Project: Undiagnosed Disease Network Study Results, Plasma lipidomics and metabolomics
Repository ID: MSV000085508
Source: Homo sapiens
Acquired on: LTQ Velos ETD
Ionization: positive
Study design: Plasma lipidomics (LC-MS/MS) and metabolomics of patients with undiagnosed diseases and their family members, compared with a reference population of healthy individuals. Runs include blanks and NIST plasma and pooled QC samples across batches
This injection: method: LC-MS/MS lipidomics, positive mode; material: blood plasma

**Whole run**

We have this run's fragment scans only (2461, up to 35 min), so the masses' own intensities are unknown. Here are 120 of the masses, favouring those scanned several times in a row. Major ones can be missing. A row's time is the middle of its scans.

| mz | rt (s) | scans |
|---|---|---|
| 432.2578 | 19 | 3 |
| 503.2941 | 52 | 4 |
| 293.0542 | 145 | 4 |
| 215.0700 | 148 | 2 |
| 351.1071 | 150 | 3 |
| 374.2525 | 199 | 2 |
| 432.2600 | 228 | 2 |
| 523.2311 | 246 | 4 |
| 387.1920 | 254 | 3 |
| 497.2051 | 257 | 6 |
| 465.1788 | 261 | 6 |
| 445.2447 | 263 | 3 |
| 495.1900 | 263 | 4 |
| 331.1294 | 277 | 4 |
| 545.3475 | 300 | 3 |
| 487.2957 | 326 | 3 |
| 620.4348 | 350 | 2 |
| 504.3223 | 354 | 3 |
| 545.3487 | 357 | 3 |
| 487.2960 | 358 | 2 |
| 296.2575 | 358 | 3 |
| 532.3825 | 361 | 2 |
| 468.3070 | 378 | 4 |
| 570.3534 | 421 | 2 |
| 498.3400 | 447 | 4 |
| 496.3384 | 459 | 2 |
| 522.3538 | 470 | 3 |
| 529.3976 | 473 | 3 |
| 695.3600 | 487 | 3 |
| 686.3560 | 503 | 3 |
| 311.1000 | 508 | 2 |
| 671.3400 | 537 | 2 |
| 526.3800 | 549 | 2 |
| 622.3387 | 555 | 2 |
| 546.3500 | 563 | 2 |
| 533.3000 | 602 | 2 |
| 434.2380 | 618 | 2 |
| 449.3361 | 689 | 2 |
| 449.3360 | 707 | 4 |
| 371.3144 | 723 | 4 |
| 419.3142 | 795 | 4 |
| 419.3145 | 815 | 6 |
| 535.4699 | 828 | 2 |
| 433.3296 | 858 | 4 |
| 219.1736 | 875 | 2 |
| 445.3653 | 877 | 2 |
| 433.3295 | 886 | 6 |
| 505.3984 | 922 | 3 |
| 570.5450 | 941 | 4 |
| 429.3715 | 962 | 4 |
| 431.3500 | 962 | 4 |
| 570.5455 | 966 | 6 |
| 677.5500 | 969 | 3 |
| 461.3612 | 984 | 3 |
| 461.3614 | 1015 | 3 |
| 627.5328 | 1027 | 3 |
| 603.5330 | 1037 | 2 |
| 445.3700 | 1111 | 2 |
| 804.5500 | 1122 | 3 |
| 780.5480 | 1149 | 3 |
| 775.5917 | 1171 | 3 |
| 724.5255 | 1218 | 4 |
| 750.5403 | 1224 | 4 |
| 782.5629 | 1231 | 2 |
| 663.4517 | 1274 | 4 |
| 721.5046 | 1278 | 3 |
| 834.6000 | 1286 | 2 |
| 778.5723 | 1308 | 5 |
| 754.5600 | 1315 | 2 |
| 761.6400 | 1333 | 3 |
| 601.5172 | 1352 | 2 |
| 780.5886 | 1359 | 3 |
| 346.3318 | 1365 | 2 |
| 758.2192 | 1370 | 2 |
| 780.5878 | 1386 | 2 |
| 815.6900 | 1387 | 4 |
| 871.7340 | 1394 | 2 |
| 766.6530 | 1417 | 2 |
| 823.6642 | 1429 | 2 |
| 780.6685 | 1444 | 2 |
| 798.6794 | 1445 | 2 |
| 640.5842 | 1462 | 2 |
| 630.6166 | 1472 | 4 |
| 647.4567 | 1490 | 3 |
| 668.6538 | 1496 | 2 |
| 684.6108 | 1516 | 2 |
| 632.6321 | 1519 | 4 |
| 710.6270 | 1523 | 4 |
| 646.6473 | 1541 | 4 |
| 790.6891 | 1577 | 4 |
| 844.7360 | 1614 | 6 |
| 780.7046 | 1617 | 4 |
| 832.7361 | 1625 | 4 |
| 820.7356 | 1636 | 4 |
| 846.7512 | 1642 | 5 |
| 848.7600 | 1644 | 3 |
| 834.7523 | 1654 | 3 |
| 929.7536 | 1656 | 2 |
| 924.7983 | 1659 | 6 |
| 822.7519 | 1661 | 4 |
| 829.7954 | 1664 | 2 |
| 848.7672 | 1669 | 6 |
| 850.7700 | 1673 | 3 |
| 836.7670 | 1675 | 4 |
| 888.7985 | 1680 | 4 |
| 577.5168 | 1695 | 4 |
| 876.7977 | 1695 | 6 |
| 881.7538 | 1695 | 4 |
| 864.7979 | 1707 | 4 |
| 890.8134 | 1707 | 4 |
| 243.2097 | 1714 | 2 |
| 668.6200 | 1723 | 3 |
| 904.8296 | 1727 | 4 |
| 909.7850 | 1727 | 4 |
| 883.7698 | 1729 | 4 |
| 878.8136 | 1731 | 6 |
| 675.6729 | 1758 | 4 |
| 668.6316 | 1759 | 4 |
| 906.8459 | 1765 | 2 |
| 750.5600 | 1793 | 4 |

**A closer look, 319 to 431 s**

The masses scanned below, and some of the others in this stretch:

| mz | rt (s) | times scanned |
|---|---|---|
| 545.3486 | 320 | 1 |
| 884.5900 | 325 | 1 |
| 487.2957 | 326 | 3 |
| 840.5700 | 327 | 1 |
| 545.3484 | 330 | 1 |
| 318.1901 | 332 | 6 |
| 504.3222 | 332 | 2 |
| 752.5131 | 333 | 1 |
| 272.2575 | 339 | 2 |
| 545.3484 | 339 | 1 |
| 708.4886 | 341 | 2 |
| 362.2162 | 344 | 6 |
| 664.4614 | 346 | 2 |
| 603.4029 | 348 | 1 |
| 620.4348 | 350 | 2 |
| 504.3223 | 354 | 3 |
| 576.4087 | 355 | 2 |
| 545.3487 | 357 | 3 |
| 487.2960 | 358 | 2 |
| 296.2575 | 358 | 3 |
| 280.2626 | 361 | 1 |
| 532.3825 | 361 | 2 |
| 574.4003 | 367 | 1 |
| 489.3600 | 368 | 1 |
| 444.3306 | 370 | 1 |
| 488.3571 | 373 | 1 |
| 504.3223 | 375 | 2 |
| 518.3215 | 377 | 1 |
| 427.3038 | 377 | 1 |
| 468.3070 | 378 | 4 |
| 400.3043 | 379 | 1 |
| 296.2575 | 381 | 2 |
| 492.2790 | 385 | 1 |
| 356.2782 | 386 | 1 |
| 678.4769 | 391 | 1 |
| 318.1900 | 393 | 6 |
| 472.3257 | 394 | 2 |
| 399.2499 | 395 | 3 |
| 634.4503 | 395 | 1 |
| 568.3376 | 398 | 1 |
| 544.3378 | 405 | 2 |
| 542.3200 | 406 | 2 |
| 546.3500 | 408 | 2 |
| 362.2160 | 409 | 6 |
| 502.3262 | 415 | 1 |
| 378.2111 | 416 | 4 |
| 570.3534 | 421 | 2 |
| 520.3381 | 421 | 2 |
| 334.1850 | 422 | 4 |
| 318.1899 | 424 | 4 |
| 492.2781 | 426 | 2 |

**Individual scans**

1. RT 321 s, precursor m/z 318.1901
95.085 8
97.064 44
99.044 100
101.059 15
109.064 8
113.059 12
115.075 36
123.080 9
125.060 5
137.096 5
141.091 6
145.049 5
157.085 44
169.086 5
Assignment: The ion is C15H28NO6+. Estimated probability 0.98.
Peaks: 95.085 = C7H11+; 97.064 = C6H9O+; 99.044 = C5H7O2+; 101.059 = C5H9O2+; 109.064 = C7H9O+; 113.059 = C6H9O2+; 115.075 = C6H11O2+; 123.080 = C8H11O+; 125.060 = C7H9O2+; 137.096 = C9H13O+; 141.091 = C8H13O2+; 145.049 = C6H9O4+; 157.085 = C8H13O3+; 169.086 = C9H13O3+

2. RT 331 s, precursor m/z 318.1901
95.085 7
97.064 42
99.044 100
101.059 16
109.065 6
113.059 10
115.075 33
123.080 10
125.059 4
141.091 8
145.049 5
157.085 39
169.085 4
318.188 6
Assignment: The ion is C15H28NO6+. Estimated probability 0.98.
Peaks: 95.085 = C7H11+; 97.064 = C6H9O+; 99.044 = C5H7O2+; 101.059 = C5H9O2+; 109.065 = C7H9O+; 113.059 = C6H9O2+; 115.075 = C6H11O2+; 123.080 = C8H11O+; 125.059 = C7H9O2+; 141.091 = C8H13O2+; 145.049 = C6H9O4+; 157.085 = C8H13O3+; 169.085 = C9H13O3+; 318.188 = precursor

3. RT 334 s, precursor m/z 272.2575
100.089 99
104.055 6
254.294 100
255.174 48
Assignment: The ion is C16H34NO2+. A better scan would help confirm this.

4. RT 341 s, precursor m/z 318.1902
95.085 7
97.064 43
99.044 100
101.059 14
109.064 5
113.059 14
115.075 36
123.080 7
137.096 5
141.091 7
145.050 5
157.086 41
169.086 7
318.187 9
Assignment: The ion is C15H28NO6+. Estimated probability 0.99.
Peaks: 95.085 = C7H11+; 97.064 = C6H9O+; 99.044 = C5H7O2+; 101.059 = C5H9O2+; 109.064 = C7H9O+; 113.059 = C6H9O2+; 115.075 = C6H11O2+; 123.080 = C8H11O+; 137.096 = C9H13O+; 141.091 = C8H13O2+; 145.050 = C6H9O4+; 157.086 = C8H13O3+; 169.086 = C9H13O3+; 318.187 = precursor

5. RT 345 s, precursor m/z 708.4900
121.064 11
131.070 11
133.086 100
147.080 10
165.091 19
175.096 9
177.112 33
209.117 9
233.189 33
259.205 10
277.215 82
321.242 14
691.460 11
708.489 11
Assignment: Ion C36H70NO12+, likely [M+NH4]+ of C36H66O12; structure open. Estimated probability 0.90.
Peaks: 121.064 = C8H9O+; 131.070 = C6H11O3+; 133.086 = C6H13O3+; 147.080 = C10H11O+; 165.091 = C10H13O2+; 175.096 = C8H15O4+; 177.112 = C8H17O4+; 209.117 = C12H17O3+; 233.189 = C16H25O+; 259.205 = C18H27O+; 277.215 = C18H29O2+; 321.242 = C20H33O3+; 691.460 = C36H67O12+ (NH3 lost); 708.489 = precursor
Candidates for C36H66O12 [M+NH4]+, with the chance of each: Octoxynol-11, CC(C)(C)CC(C)(C)c1ccc(OCCOCCOCCOCCOCCOCCOCCOCCOCCOCCOCCO)cc1: 44%; CCCCCCCCc1ccc(OCCOCCOCCOCCOCCOCCOCCOCCOCCOCCOCCO)cc1: 20%; other: 36%

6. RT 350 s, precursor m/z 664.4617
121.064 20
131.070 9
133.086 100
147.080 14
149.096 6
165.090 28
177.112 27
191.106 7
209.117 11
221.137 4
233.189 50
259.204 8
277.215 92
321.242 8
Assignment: Ion C34H66NO11+, likely [M+NH4]+ of C34H62O11; structure open. Estimated probability 0.97.
Peaks: 121.064 = C8H9O+; 131.070 = C6H11O3+; 133.086 = C6H13O3+; 147.080 = C10H11O+; 149.096 = C10H13O+; 165.090 = C10H13O2+; 177.112 = C8H17O4+; 191.106 = C12H15O2+; 209.117 = C12H17O3+; 221.137 = C10H21O5+; 233.189 = C16H25O+; 259.204 = C18H27O+; 277.215 = C18H29O2+; 321.242 = C20H33O3+
Candidates for C34H62O11 [M+NH4]+, with the chance of each: Oxtoxynol-10, CC(C)(C)CC(C)(C)c1ccc(OCCOCCOCCOCCOCCOCCOCCOCCOCCOCCO)cc1: 47%; CCCCCCCCc1ccc(OCCOCCOCCOCCOCCOCCOCCOCCOCCOCCO)cc1: 9%; CCCCCC(C)(C)c1ccc(OCCOCCOCCOCCOCCOCCOCCOCCOCCOCCO)cc1: 3%; other: 41%

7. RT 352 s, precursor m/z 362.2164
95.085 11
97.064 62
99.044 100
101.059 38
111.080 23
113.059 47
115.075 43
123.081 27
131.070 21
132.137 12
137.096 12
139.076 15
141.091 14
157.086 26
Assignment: Ion C17H32NO7+, likely [M+NH4]+ of C17H28O7; structure open. Estimated probability 0.79.
Peaks: 95.085 = C7H11+; 97.064 = C6H9O+; 99.044 = C5H7O2+; 101.059 = C5H9O2+; 111.080 = C7H11O+; 113.059 = C6H9O2+; 115.075 = C6H11O2+; 123.081 = C8H11O+; 131.070 = C6H11O3+; 137.096 = C9H13O+; 141.091 = C8H13O2+; 157.086 = C8H13O3+

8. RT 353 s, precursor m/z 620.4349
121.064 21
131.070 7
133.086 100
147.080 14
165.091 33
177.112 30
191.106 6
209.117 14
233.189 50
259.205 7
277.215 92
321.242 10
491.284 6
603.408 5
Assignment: Ion C32H62NO10+, likely [M+NH4]+ of C32H58O10; structure open. Estimated probability 1.00.
Peaks: 121.064 = C8H9O+; 131.070 = C6H11O3+; 133.086 = C6H13O3+; 147.080 = C10H11O+; 165.091 = C10H13O2+; 177.112 = C8H17O4+; 191.106 = C12H15O2+; 209.117 = C12H17O3+; 233.189 = C16H25O+; 259.205 = C18H27O+; 277.215 = C18H29O2+; 321.242 = C20H33O3+; 491.284 = C24H43O10+; 603.408 = C32H59O10+ (NH3 lost)
Candidates for C32H58O10 [M+NH4]+, with the chance of each: Igepal CA, CC(C)(C)CC(C)(C)c1ccc(OCCOCCOCCOCCOCCOCCOCCOCCOCCO)cc1: 44%; CCCCCCCCc1ccc(OCCOCCOCCOCCOCCOCCOCCOCCOCCO)cc1: 14%; other: 42%

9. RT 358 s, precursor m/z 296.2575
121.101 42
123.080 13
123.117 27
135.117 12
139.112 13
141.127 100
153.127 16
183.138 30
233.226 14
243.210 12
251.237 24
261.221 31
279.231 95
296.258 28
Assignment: The ion is C18H34NO2+. Estimated probability 1.00.
Peaks: 121.101 = C9H13+; 123.080 = C8H11O+; 123.117 = C9H15+; 135.117 = C10H15+; 139.112 = C9H15O+; 141.127 = C9H17O+; 153.127 = C10H17O+; 183.138 = C11H19O2+; 233.226 = C17H29+ (CH5NO2 lost); 243.210 = C18H27+ (2 H2O + NH3 lost); 251.237 = C17H31O+ (CH3NO lost); 261.221 = C18H29O+ (H2O + NH3 lost); 279.231 = C18H31O2+ (NH3 lost); 296.258 = precursor

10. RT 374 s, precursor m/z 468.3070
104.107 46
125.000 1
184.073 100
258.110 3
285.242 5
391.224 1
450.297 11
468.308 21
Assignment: [M+H]+ of LPC 14:0, C22H46NO7P (rule-based lipid annotation).
Peaks: 104.107 = C5H14NO+; 184.073 = C5H15NO4P+; 285.242 = C17H33O3+; 450.297 = C22H45NO6P+ (H2O lost); 468.308 = precursor

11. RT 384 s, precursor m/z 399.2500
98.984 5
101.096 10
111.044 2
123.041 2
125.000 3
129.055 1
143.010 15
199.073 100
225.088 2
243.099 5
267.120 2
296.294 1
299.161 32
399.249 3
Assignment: Level 2: Tri(butoxyethyl)phosphate | C18H39O7P | [M+H]+ | CCCCOCCOP(=O)(OCCOCCCC)OCCOCCCC.
Peaks: 98.984 = H4O4P+; 101.096 = C6H13O+ (*CCOCCCC); 125.000 = C2H6O4P+; 143.010 = C2H8O5P+; 199.073 = C6H16O5P+; 225.088 = C8H18O5P+; 243.099 = C8H20O6P+; 299.161 = C12H28O6P+ (*OP(=O)(OCCOCCCC)OCCOCCCC); 399.249 = precursor

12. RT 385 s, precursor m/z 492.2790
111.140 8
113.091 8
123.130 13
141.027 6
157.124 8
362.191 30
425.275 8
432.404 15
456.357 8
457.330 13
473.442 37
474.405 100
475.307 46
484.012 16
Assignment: The ion is C23H42NO10+. A better scan would help confirm this.

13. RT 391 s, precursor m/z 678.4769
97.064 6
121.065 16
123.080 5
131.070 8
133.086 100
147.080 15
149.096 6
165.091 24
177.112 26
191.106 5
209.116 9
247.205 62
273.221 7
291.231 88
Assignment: Tentatively CCCCCCCCCc1ccc(OCCOCCOCCOCCOCCOCCOCCOCCOCCOCCO)cc1 or a related isomer (C35H64O11, [M+NH4]+). Estimated probability 0.53.
Peaks: 97.064 = C6H9O+; 121.065 = C8H9O+; 123.080 = C8H11O+; 131.070 = C6H11O3+; 133.086 = C6H13O3+; 147.080 = C10H11O+; 149.096 = C10H13O+; 165.091 = C10H13O2+; 177.112 = C8H17O4+; 191.106 = C12H15O2+; 209.116 = C12H17O3+; 247.205 = C17H27O+; 273.221 = C19H29O+; 291.231 = C19H31O2+
Candidates for C35H64O11 [M+NH4]+, with the chance of each: CCCCCCCCCc1ccc(OCCOCCOCCOCCOCCOCCOCCOCCOCCOCCO)cc1: 34%; CC(C)CC(C)CC(C)c1ccc(OCCOCCOCCOCCOCCOCCOCCOCCOCCOCCO)cc1: 6%; CCC(C)CCC(CC)c1ccc(OCCOCCOCCOCCOCCOCCOCCOCCOCCOCCO)cc1: 6%; CCCCCCC(C)(C)c1ccc(OCCOCCOCCOCCOCCOCCOCCOCCOCCOCCO)cc1: 4%; CC(C)CCCCCCc1ccc(OCCOCCOCCOCCOCCOCCOCCOCCOCCOCCO)cc1: 3%; other: 47%

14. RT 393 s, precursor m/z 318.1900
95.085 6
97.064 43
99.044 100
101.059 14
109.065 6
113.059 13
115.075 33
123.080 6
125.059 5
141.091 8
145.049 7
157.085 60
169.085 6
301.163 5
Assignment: The ion is C15H28NO6+. Estimated probability 0.99.
Peaks: 95.085 = C7H11+; 97.064 = C6H9O+; 99.044 = C5H7O2+; 101.059 = C5H9O2+; 109.065 = C7H9O+; 113.059 = C6H9O2+; 115.075 = C6H11O2+; 123.080 = C8H11O+; 125.059 = C7H9O2+; 141.091 = C8H13O2+; 145.049 = C6H9O4+; 157.085 = C8H13O3+; 169.085 = C9H13O3+; 301.163 = C15H25O6+ (NH3 lost)

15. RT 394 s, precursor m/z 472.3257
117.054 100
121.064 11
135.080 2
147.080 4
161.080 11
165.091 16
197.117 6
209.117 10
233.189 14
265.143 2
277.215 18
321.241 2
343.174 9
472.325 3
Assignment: Ion C25H46NO7+, likely [M+NH4]+ of C25H42O7; structure open. Estimated probability 0.99.
Peaks: 117.054 = C5H9O3+; 121.064 = C8H9O+; 161.080 = C7H13O4+; 165.091 = C10H13O2+; 197.117 = C11H17O3+; 209.117 = C12H17O3+; 233.189 = C16H25O+; 277.215 = C18H29O2+; 343.174 = C17H27O7+; 472.325 = precursor
Candidates for C25H42O7 [M+NH4]+, with the chance of each: COC(=O)COCCOCCOCCOCCOc1ccc(C(C)(C)CC(C)(C)C)cc1 (in silico): 21%; CCCCCCCCc1ccc(OCCOCCOCCOCCOCC(=O)OC)cc1: 4%; other: 75%

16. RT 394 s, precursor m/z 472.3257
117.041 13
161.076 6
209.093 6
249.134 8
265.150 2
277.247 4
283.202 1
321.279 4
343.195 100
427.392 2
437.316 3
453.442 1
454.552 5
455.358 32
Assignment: The ion is C25H46NO7+. A better scan would help confirm this. Some main peaks are unassigned, so the spectrum may be mixed.

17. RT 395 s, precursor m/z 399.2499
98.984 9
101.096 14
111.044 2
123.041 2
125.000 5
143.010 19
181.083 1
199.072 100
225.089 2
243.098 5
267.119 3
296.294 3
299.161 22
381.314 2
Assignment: [M+H]+ of C18H39O7P. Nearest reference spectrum Tri(butoxyethyl)phosphate, CCCCOCCOP(=O)(OCCOCCCC)OCCOCCCC; the fit is partial, so an isomer is as likely.
Peaks: 98.984 = H4O4P+; 101.096 = C6H13O+; 125.000 = C2H6O4P+; 143.010 = C2H8O5P+; 199.072 = C6H16O5P+; 225.089 = C8H18O5P+; 243.098 = C8H20O6P+; 299.161 = C12H28O6P+

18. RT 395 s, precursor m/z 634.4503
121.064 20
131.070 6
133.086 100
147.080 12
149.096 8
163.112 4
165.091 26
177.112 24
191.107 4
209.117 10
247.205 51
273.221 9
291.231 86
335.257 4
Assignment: [M+NH4]+ of C33H60O10; best candidate, uncertain: Nonoxynol-9, CCCCCCCCCc1ccc(OCCOCCOCCOCCOCCOCCOCCOCCOCCO)cc1. Estimated probability 0.52.
Peaks: 121.064 = C8H9O+; 131.070 = C6H11O3+; 133.086 = C6H13O3+; 147.080 = C10H11O+; 149.096 = C10H13O+; 163.112 = C11H15O+; 165.091 = C10H13O2+; 177.112 = C8H17O4+; 191.107 = C12H15O2+; 209.117 = C12H17O3+; 247.205 = C17H27O+; 273.221 = C19H29O+; 291.231 = C19H31O2+; 335.257 = C21H35O3+
Candidates for C33H60O10 [M+NH4]+, with the chance of each: Nonoxynol-9, CCCCCCCCCc1ccc(OCCOCCOCCOCCOCCOCCOCCOCCOCCO)cc1: 52%; CCC(C)CCC(CC)c1ccc(OCCOCCOCCOCCOCCOCCOCCOCCOCCO)cc1: 7%; CCC(C)CC(C)(CC)c1ccc(OCCOCCOCCOCCOCCOCCOCCOCCOCCO)cc1: 6%; CCCCCCC(C)(C)c1ccc(OCCOCCOCCOCCOCCOCCOCCOCCOCCO)cc1: 5%; other: 30%

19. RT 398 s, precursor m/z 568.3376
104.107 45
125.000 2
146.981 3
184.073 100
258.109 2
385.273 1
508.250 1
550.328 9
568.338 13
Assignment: Likely the lipid LPC 22:6 (C30H50NO7P, [M+H]+). Estimated probability 0.84.
Peaks: 104.107 = C5H14NO+; 184.073 = C5H15NO4P+; 550.328 = C30H49NO6P+ (H2O lost); 568.338 = precursor

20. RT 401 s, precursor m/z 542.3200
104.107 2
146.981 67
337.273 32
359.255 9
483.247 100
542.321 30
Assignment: Ion C26H50NNaO7P+, likely [M+Na]+ of C26H50NO7P; structure open. Estimated probability 0.96. Likely class: Glycerophospholipids.
Peaks: 146.981 = C2H5NaO4P+; 337.273 = C21H37O3+; 359.255 = C21H36NaO3+; 483.247 = C23H41NaO7P+ (C3H9N lost); 542.321 = precursor

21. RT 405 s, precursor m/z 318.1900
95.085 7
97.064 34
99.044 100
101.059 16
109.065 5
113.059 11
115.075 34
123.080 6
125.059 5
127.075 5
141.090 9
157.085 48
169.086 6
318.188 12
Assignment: The ion is C15H28NO6+. Estimated probability 0.99.
Peaks: 95.085 = C7H11+; 97.064 = C6H9O+; 99.044 = C5H7O2+; 101.059 = C5H9O2+; 109.065 = C7H9O+; 113.059 = C6H9O2+; 115.075 = C6H11O2+; 123.080 = C8H11O+; 125.059 = C7H9O2+; 127.075 = C7H11O2+; 141.090 = C8H13O2+; 157.085 = C8H13O3+; 169.086 = C9H13O3+; 318.188 = precursor

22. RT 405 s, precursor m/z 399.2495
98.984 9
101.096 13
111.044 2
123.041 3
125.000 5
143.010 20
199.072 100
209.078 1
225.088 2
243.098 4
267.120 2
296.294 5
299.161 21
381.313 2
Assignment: Level 3: C18H39O7P | [M+H]+ | Tri(butoxyethyl)phosphate or isomer | CCCCOCCOP(=O)(OCCOCCCC)OCCOCCCC.
Peaks: 98.984 = H4O4P+; 101.096 = C6H13O+; 125.000 = C2H6O4P+; 143.010 = C2H8O5P+; 199.072 = C6H16O5P+; 225.088 = C8H18O5P+; 243.098 = C8H20O6P+; 299.161 = C12H28O6P+

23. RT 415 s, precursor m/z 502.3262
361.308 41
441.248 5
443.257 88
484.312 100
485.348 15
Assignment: Ion formula probably C26H49NO6P+. A better scan would help confirm this.

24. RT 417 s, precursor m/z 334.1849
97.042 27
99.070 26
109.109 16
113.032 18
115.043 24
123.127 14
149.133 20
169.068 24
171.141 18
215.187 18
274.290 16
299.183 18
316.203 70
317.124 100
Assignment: The ion is C15H28NO7+. A better scan would help confirm this. Some main peaks are unassigned, so the spectrum may be mixed.

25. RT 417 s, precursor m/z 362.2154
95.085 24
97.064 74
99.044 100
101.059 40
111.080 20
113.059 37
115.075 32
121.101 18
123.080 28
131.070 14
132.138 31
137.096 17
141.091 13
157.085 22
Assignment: The ion is C17H32NO7+. Estimated probability 0.97.
Peaks: 95.085 = C7H11+; 97.064 = C6H9O+; 99.044 = C5H7O2+; 101.059 = C5H9O2+; 111.080 = C7H11O+; 113.059 = C6H9O2+; 115.075 = C6H11O2+; 121.101 = C9H13+; 123.080 = C8H11O+; 131.070 = C6H11O3+; 137.096 = C9H13O+; 141.091 = C8H13O2+; 157.085 = C8H13O3+

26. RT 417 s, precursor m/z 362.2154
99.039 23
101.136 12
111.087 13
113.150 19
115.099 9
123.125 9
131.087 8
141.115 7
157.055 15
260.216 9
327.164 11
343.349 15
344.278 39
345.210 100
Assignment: The ion is C17H32NO7+. A better scan would help confirm this. Some main peaks are unassigned, so the spectrum may be mixed.

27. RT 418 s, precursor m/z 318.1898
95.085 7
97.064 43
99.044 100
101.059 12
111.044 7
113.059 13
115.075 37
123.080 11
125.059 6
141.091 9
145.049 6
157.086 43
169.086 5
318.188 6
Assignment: Ion C15H28NO6+, likely [M+NH4]+ of C15H24O6; structure open. Estimated probability 0.87.
Peaks: 95.085 = C7H11+; 97.064 = C6H9O+; 99.044 = C5H7O2+; 101.059 = C5H9O2+; 111.044 = C6H7O2+; 113.059 = C6H9O2+; 115.075 = C6H11O2+; 123.080 = C8H11O+; 125.059 = C7H9O2+; 141.091 = C8H13O2+; 145.049 = C6H9O4+; 157.086 = C8H13O3+; 169.086 = C9H13O3+; 318.188 = precursor
Candidates for C15H24O6 [M+NH4]+, with the chance of each: CC=COC1C(C2COC(C)(C)O2)OC2OC(C)(C)OC21: 11%; other: 89%

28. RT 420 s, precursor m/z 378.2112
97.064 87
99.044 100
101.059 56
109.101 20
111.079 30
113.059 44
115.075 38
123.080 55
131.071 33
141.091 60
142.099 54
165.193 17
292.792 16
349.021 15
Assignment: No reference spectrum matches. Candidate ion formulas, none certain: C17H32NO8+, score 0.73. The first would be C17H28O8 as [M+NH4]+. Assuming C17H32NO8+: assigned product ions: 141.091 C8H13O2+, 131.071 C6H11O3+, 123.080 C8H11O+, 115.075 C6H11O2+, 113.059 C6H9O2+, 111.079 C7H11O+, 109.101 C8H13+, 101.059 C5H9O2+, 99.044 C5H7O2+, 97.064 C6H9O+.

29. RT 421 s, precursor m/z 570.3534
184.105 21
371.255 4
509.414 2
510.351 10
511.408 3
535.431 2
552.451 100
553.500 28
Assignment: The ion is C30H53NO7P+. A better scan would help confirm this. Some main peaks are unassigned, so the spectrum may be mixed.

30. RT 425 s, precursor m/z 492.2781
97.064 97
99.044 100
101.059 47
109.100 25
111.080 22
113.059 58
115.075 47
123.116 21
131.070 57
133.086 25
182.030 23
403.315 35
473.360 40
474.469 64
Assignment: The ion is C23H42NO10+. A better scan would help confirm this. Estimated probability 0.91.
Peaks: 97.064 = C6H9O+; 99.044 = C5H7O2+; 101.059 = C5H9O2+; 109.100 = C8H13+; 111.080 = C7H11O+; 113.059 = C6H9O2+; 115.075 = C6H11O2+; 123.116 = C9H15+; 131.070 = C6H11O3+; 133.086 = C6H13O3+; 182.030 = C4H8NO7+

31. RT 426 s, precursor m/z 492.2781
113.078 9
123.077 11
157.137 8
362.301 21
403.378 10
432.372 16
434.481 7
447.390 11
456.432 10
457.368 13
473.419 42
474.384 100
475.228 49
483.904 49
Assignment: Ion formula probably C23H42NO10+. A better scan would help confirm this.

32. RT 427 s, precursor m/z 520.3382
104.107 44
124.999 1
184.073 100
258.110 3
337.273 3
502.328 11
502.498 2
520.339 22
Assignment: [M+H]+ of LPC 18:2, C26H50NO7P (rule-based lipid annotation).
Peaks: 104.107 = C5H14NO+; 184.073 = C5H15NO4P+; 502.328 = C26H49NO6P+ (H2O lost); 520.339 = precursor

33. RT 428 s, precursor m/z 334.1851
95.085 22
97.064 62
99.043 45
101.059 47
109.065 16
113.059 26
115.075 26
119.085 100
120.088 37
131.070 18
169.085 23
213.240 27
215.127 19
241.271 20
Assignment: Ion C15H28NO7+, likely [M+NH4]+ of C15H24O7; structure open. A better scan would help confirm this. Estimated probability 0.73.
Peaks: 95.085 = C7H11+; 97.064 = C6H9O+; 99.043 = C5H7O2+; 101.059 = C5H9O2+; 109.065 = C7H9O+; 113.059 = C6H9O2+; 115.075 = C6H11O2+; 119.085 = C9H11+; 131.070 = C6H11O3+; 169.085 = C9H13O3+; 215.127 = C11H19O4+

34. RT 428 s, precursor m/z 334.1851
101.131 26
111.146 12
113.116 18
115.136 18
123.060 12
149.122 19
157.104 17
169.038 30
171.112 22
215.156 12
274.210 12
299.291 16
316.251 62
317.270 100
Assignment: Ion formula probably C15H28NO7+. A better scan would help confirm this.

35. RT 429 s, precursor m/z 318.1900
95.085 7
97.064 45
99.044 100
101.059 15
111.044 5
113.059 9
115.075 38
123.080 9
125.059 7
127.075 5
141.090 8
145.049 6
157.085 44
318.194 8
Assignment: The ion is C15H28NO6+. Estimated probability 0.99.
Peaks: 95.085 = C7H11+; 97.064 = C6H9O+; 99.044 = C5H7O2+; 101.059 = C5H9O2+; 111.044 = C6H7O2+; 113.059 = C6H9O2+; 115.075 = C6H11O2+; 123.080 = C8H11O+; 125.059 = C7H9O2+; 127.075 = C7H11O2+; 141.090 = C8H13O2+; 145.049 = C6H9O4+; 157.085 = C8H13O3+; 318.194 = precursor

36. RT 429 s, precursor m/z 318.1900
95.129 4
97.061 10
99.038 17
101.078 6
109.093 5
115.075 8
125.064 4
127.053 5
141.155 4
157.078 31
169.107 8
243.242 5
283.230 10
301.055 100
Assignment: The ion is C15H28NO6+. A better scan would help confirm this. Some main peaks are unassigned, so the spectrum may be mixed.

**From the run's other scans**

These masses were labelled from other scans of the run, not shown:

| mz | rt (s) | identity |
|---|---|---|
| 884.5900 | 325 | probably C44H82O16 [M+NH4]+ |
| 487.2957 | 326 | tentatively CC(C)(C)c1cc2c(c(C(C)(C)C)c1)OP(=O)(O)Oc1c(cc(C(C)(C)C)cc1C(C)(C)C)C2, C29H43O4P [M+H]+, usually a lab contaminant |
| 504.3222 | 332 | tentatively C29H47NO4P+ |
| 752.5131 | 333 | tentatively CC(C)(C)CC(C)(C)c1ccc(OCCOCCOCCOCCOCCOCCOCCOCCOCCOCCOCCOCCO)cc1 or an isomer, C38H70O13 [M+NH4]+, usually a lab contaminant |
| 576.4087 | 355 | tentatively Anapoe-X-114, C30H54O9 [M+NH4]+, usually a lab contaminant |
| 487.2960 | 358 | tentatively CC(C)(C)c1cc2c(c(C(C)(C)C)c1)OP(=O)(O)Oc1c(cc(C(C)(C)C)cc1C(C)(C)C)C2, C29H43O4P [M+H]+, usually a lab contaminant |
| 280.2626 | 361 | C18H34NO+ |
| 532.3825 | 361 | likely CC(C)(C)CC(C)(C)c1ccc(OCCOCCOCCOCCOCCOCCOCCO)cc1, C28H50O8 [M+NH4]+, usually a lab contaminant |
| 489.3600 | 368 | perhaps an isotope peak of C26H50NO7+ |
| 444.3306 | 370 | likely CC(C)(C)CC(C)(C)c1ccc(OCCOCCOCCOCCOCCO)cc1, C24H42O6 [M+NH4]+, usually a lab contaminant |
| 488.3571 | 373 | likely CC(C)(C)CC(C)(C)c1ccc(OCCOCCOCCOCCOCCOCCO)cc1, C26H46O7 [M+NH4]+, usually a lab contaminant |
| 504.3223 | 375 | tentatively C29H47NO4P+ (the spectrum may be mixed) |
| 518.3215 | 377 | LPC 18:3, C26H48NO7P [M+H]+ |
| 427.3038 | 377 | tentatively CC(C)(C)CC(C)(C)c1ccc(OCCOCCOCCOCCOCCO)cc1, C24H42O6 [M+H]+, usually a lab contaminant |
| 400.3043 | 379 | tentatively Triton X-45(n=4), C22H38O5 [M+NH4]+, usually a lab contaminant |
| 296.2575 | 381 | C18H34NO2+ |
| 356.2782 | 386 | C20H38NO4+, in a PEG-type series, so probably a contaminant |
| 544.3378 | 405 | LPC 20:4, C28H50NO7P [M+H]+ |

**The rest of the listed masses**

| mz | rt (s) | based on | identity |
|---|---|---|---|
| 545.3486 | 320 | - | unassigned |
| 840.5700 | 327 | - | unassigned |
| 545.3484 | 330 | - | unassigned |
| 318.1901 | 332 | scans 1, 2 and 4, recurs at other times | C15H28NO6+ (perhaps background, or a peak's tail) |
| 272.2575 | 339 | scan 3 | probably C16H34NO2+ |
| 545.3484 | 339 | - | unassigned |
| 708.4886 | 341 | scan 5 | probably C36H66O12 [M+NH4]+, in a PEG-type series, so probably a contaminant |
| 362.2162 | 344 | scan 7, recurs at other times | probably C17H28O7 [M+NH4]+ (perhaps background, or a peak's tail) |
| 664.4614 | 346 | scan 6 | probably C34H62O11 [M+NH4]+, in a PEG-type series, so probably a contaminant |
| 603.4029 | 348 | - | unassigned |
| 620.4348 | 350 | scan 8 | probably C32H58O10 [M+NH4]+, in a PEG-type series, so probably a contaminant |
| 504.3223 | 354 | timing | probably [M+NH4]+ of the molecule that gives 487.2960 (C29H43O4P), usually a lab contaminant |
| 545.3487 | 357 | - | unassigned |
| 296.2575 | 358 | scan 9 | C18H34NO2+ |
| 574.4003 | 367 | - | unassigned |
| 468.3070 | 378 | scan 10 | LPC 14:0, C22H46NO7P [M+H]+ |
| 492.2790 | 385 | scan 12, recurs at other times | probably C23H42NO10+ (perhaps background, or a peak's tail) |
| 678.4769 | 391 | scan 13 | tentatively CCCCCCCCCc1ccc(OCCOCCOCCOCCOCCOCCOCCOCCOCCOCCO)cc1 or an isomer, C35H64O11 [M+NH4]+, usually a lab contaminant |
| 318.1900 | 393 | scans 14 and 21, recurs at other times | C15H28NO6+ (perhaps background, or a peak's tail) |
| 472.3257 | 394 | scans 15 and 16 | probably C25H42O7 [M+NH4]+ |
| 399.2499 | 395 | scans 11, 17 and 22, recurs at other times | putatively Tri(butoxyethyl)phosphate, C18H39O7P [M+H]+, usually a lab contaminant (perhaps background, or a peak's tail) |
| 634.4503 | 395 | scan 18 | tentatively Nonoxynol-9, C33H60O10 [M+NH4]+, usually a lab contaminant |
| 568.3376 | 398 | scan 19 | likely LPC 22:6, C30H50NO7P [M+H]+ |
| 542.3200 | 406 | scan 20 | probably C26H50NO7P [M+Na]+ |
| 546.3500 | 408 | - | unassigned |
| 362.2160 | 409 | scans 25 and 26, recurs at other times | C17H32NO7+ (perhaps background, or a peak's tail) |
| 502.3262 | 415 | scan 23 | tentatively C26H49NO6P+ |
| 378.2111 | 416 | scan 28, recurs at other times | unassigned (perhaps background, or a peak's tail) |
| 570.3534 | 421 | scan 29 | probably C30H53NO7P+ (the spectrum may be mixed) |
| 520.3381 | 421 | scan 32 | LPC 18:2, C26H50NO7P [M+H]+ |
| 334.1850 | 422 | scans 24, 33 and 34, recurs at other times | probably C15H24O7 [M+NH4]+ (perhaps background, or a peak's tail) |
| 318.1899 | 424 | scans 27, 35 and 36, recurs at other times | probably C15H24O6 [M+NH4]+ (perhaps background, or a peak's tail) |
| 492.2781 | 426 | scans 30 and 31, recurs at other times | probably C23H42NO10+ (perhaps background, or a peak's tail) |

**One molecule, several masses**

- At 358 s, 2 masses probably come from one molecule, tentatively CC(C)(C)c1cc2c(c(C(C)(C)C)c1)OP(=O)(O)Oc1c(cc(C(C)(C)C)cc1C(C)(C)C)C2 (C29H43O4P), usually a lab contaminant: 487.2960 [M+H]+ and 504.3223 [M+NH4]+.